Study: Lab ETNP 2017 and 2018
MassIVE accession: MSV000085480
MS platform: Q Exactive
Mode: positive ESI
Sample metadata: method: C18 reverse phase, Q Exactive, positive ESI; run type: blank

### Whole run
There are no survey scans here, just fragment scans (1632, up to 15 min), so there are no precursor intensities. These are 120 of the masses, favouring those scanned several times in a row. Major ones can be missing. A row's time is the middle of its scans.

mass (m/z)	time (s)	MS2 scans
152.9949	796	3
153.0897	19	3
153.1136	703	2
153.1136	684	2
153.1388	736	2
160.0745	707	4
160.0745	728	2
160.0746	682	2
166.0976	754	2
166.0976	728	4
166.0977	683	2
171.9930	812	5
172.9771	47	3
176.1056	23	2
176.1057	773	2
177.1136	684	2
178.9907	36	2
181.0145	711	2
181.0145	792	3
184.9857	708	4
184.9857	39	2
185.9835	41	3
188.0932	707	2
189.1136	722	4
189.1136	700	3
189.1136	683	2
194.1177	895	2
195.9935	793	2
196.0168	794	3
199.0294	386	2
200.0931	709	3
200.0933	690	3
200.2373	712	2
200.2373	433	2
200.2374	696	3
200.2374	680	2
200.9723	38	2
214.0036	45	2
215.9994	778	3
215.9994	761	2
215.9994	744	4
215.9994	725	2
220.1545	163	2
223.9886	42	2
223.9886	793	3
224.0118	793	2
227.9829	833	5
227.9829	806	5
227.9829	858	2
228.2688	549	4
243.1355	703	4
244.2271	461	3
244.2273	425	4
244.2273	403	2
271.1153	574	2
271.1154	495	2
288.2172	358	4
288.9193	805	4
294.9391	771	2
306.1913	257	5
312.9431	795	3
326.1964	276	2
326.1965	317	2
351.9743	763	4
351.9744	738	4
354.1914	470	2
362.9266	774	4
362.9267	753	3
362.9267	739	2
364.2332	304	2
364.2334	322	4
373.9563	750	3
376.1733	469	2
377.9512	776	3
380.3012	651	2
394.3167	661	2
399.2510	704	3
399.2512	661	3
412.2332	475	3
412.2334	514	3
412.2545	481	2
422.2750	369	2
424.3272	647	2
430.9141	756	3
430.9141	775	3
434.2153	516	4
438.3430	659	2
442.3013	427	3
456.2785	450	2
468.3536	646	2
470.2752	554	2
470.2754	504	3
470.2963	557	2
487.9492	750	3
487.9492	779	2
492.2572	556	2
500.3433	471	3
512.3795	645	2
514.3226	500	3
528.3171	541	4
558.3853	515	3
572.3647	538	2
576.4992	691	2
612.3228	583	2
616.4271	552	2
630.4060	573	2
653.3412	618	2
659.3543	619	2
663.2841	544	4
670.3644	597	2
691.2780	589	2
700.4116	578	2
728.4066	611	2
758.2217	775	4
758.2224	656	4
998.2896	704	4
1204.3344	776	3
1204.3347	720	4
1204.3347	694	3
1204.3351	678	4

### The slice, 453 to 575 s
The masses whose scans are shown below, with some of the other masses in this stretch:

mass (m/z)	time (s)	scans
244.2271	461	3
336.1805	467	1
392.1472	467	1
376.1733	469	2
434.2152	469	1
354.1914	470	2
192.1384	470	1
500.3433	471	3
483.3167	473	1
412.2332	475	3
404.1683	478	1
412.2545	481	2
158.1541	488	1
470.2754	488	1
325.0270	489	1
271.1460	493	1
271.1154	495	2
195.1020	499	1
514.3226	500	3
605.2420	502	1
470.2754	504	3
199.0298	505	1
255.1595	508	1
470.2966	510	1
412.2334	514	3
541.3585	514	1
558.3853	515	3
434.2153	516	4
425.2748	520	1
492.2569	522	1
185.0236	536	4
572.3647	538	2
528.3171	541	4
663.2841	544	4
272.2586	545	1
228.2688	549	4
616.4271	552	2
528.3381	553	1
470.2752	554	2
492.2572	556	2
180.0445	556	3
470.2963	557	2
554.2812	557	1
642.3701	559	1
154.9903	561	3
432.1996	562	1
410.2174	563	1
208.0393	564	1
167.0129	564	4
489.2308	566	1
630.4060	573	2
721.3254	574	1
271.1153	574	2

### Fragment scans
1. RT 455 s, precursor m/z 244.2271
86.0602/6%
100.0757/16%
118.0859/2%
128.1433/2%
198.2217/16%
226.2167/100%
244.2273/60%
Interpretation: Assigned product ions: 226.2167 C14H28NO+, 198.2217 C13H28N+, 100.0757 C5H10NO+. Ion C14H30NO2+, likely [M+H]+ of C14H29NO2; structure open. Estimated probability 0.93.

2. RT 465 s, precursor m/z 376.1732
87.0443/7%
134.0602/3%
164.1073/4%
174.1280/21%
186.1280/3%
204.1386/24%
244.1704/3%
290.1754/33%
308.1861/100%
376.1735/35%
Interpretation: Ion C18H27NNaO6+, likely [M+Na]+ of C18H27NO6; structure open. This ion alone may not settle the call. Estimated probability 0.91.

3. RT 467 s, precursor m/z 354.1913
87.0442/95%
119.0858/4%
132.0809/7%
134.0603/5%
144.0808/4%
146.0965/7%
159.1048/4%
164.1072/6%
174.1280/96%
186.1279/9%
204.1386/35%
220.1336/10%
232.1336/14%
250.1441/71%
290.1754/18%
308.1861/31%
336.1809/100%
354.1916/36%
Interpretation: Appears at about the same time as scan 2, and the two masses fit one molecule, C18H27NO6, as [M+Na]+ there and [M+H]+ here. The ion is then C18H28NO6+.

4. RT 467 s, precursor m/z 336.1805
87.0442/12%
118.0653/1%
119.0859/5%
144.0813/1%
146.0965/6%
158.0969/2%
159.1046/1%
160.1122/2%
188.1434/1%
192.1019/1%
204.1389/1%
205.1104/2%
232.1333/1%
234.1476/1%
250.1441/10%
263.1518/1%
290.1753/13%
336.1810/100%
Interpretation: Ion formula C18H26NO5+; adduct and structure open. Estimated probability 0.99.

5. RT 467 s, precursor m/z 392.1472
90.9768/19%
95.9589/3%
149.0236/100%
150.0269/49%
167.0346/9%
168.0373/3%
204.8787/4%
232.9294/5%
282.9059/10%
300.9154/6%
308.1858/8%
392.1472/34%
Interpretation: Elutes with scan 2, and together they fit one molecule, C18H27NO6, as [M+Na]+ there and [M+K]+ here. So this ion is probably C18H27KNO6+.

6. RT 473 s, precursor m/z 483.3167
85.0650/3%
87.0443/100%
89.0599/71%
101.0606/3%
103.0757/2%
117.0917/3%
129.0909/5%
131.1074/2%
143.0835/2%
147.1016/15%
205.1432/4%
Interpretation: Tentative composition C23H47O10+. Estimated probability 0.79.

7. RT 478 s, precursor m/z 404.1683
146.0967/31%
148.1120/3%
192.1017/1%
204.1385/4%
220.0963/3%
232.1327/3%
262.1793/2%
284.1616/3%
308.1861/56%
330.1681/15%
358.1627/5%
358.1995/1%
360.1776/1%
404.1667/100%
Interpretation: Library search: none. Tentative formulas, best first: C19H27NNaO7+ 0.51. If right, neutral C19H27NO7, [M+Na]+. Under C19H27NNaO7+: fragments: 358.1627 C18H25NNaO5+, 330.1681 C17H25NNaO4+, 308.1861 C17H26NO4+, 284.1616 C16H23NNaO2+, 204.1385 C13H18NO+, 146.0967 C10H12N+. Precursor loses C2H2O3 to 330.1681.

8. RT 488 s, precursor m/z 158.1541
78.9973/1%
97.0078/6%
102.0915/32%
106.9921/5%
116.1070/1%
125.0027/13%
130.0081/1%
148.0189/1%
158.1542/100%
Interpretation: Ion C9H20NO+, likely [M+H]+ of C9H19NO; structure open. Estimated probability 0.83.

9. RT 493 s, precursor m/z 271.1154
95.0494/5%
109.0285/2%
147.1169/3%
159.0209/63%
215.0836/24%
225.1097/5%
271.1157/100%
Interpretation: Tentative composition C11H20NaO6+. This ion alone may not settle the call.

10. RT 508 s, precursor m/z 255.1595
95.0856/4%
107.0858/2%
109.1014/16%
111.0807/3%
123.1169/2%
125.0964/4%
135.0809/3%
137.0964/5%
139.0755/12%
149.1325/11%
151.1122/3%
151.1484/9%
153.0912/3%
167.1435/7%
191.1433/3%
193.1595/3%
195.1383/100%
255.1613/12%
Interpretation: Peaks explained: 195.1383 C12H19O2+, 167.1435 C11H19O+, 151.1484 C11H19+, 149.1325 C11H17+, 139.0755 C8H11O2+, 109.1014 C8H13+. Ion formula C14H23O4+; adduct and structure open. Estimated probability 0.99.

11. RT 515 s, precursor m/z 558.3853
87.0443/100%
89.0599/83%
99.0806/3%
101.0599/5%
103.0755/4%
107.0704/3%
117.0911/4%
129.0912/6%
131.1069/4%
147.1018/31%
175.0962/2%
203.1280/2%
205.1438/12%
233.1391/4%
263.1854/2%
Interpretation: Ion C26H56NO11+, likely [M+NH4]+ of C26H52O11; structure open. Estimated probability 0.98. Class: Organooxygen compounds.

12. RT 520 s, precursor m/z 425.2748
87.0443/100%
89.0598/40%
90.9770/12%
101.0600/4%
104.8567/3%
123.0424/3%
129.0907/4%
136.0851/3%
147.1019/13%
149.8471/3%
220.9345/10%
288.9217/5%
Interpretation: Ion C20H41O9+, likely [M+H]+ of C20H40O9; structure open. Estimated probability 0.72.

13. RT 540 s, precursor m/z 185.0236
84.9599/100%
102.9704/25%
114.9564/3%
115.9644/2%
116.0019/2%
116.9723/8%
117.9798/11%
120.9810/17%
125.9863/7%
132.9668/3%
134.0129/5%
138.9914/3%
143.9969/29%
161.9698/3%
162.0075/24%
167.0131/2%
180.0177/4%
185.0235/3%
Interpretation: Probably not a sample metabolite as such: calcium adduct ion, CaC5H9N2O3+. Estimated probability 0.93.

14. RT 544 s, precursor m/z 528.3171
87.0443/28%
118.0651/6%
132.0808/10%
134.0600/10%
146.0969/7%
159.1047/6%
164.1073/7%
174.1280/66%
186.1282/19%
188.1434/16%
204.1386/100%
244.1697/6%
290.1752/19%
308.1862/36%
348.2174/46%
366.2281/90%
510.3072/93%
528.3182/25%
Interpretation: Fragment formulas: 510.3072 C27H44NO8+, 366.2281 C20H32NO5+, 204.1386 C13H18NO+. Precursor ion composition C27H46NO9+; no structure assigned.

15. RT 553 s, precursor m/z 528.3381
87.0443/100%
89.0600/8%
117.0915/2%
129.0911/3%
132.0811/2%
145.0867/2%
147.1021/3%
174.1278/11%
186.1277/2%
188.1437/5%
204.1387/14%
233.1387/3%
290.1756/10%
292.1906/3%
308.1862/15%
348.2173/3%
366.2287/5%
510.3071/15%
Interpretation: Peaks explained: 204.1387 C13H18NO+, 174.1278 C12H16N+, 87.0443 C4H7O2+. Ion formula C24H50NO11+; adduct and structure open. Estimated probability 0.94. Class: Carboxylic acids and derivatives.

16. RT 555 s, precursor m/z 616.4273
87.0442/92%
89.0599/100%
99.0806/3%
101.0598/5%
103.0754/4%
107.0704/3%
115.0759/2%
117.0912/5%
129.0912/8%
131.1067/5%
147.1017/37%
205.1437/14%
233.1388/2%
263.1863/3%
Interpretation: Ion C29H62NO12+, likely [M+NH4]+ of C29H58O12; structure open. Estimated probability 0.96. Class: Organooxygen compounds.

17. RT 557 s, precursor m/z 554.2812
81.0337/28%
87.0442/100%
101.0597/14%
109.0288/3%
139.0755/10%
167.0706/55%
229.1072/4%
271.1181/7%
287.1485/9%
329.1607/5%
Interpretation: Ion C24H44NO13+, likely [M+NH4]+ of C24H40O13; structure open. Estimated probability 0.86.

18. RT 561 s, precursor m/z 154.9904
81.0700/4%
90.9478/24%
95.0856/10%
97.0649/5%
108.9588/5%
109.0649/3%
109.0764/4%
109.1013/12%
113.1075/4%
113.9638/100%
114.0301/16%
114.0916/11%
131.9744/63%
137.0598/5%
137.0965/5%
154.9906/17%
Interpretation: Probably not a sample metabolite as such: iron adduct ion, FeC4H7N2O+. Estimated probability 0.92.

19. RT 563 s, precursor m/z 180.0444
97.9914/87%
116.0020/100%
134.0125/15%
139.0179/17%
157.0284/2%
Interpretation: Probably not a sample metabolite as such: calcium adduct ion, CaC6H10N3O+. Estimated probability 0.79.

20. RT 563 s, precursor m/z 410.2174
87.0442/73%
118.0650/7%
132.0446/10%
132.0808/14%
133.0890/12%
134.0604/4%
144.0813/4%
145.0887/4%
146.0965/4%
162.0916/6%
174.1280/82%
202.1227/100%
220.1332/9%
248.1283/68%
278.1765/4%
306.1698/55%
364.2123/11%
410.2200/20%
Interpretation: Ion formula C21H32NO7+; adduct and structure open. Estimated probability 0.99.

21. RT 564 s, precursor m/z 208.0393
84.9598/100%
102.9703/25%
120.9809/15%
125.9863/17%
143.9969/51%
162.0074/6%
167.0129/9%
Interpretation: Probably not a sample metabolite as such: calcium adduct ion, CaC7H10N3O2+. Estimated probability 0.80.

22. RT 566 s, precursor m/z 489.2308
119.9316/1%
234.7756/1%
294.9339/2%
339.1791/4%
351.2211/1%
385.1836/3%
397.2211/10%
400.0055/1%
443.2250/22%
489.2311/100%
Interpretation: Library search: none. Tentative formulas, best first: C27H37O6S+ 0.68; C21H38NaO11+ 0.22. If right, neutral C27H36O6S, [M+H]+. Precursor loses CH2O2 to 443.2250.

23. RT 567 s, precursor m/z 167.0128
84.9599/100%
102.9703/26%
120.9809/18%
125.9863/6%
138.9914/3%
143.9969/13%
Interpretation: Reads as inorganic or metal-containing ion. Estimated probability 0.80.

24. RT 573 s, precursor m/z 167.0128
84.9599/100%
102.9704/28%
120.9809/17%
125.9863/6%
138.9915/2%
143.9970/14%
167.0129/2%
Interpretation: Reads as inorganic or metal-containing ion. Estimated probability 0.80.

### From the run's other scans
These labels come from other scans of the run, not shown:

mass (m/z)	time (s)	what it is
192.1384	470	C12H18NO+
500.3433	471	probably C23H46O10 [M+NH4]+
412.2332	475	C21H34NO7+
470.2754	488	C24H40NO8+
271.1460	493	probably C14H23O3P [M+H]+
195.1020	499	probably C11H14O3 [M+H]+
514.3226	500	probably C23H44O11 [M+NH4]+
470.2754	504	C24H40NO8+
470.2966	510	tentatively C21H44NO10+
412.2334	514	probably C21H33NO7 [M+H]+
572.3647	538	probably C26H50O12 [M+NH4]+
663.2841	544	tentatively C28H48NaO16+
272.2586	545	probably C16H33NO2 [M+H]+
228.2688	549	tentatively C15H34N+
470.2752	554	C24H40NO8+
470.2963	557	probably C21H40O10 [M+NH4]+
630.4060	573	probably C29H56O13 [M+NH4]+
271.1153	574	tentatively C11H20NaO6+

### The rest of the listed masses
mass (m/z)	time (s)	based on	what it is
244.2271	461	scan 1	probably C14H29NO2 [M+H]+
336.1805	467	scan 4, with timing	probably [M+H-H2O]+ of the molecule that gives 354.1914 (C18H27NO6)
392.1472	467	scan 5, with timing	probably [M+K]+ of the molecule that gives 354.1914 (C18H27NO6)
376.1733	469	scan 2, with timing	probably [M+Na]+ of the molecule that gives 354.1914 (C18H27NO6)
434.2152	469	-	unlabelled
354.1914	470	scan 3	probably C18H27NO6 [M+H]+
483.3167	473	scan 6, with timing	probably [M+H]+ of the molecule that gives 500.3433 (C23H46O10)
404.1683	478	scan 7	unlabelled
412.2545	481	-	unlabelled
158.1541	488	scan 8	probably C9H19NO [M+H]+
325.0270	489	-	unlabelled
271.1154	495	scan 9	tentatively C11H20NaO6+
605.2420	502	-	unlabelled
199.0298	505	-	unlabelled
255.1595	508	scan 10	C14H23O4+
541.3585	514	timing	probably [M+H]+ of the molecule that gives 558.3853 (C26H52O11)
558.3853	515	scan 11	probably C26H52O11 [M+NH4]+
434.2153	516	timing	probably [M+Na]+ of the molecule that gives 412.2334 (C21H33NO7)
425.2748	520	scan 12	probably C20H40O9 [M+H]+
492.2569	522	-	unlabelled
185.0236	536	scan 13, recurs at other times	probably a calcium adduct ion (perhaps background, or a peak's tail)
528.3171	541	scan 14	C27H46NO9+
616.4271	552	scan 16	probably C29H58O12 [M+NH4]+
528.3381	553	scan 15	C24H50NO11+
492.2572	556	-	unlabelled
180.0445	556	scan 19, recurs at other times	probably a calcium adduct ion (perhaps background, or a peak's tail)
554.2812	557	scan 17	probably C24H40O13 [M+NH4]+
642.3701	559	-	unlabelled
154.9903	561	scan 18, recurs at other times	probably an iron adduct ion (perhaps background, or a peak's tail)
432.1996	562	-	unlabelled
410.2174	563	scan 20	C21H32NO7+
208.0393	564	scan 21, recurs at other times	probably a calcium adduct ion (perhaps background, or a peak's tail)
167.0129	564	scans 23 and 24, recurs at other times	probably an inorganic or metal-containing ion (perhaps background, or a peak's tail)
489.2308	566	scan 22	unlabelled
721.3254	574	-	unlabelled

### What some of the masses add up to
- At 470 s, 4 masses probably come from one molecule, C18H27NO6: 354.1914 [M+H]+, 376.1733 [M+Na]+, 392.1472 [M+K]+ and 336.1805 [M+H-H2O]+.
- At 471 s, 2 masses probably come from one molecule, C23H46O10: 500.3433 [M+NH4]+ and 483.3167 [M+H]+.
- At 514 s, 2 masses probably come from one molecule, C21H33NO7: 412.2334 [M+H]+ and 434.2153 [M+Na]+.
- At 515 s, 2 masses probably come from one molecule, C26H52O11: 558.3853 [M+NH4]+ and 541.3585 [M+H]+.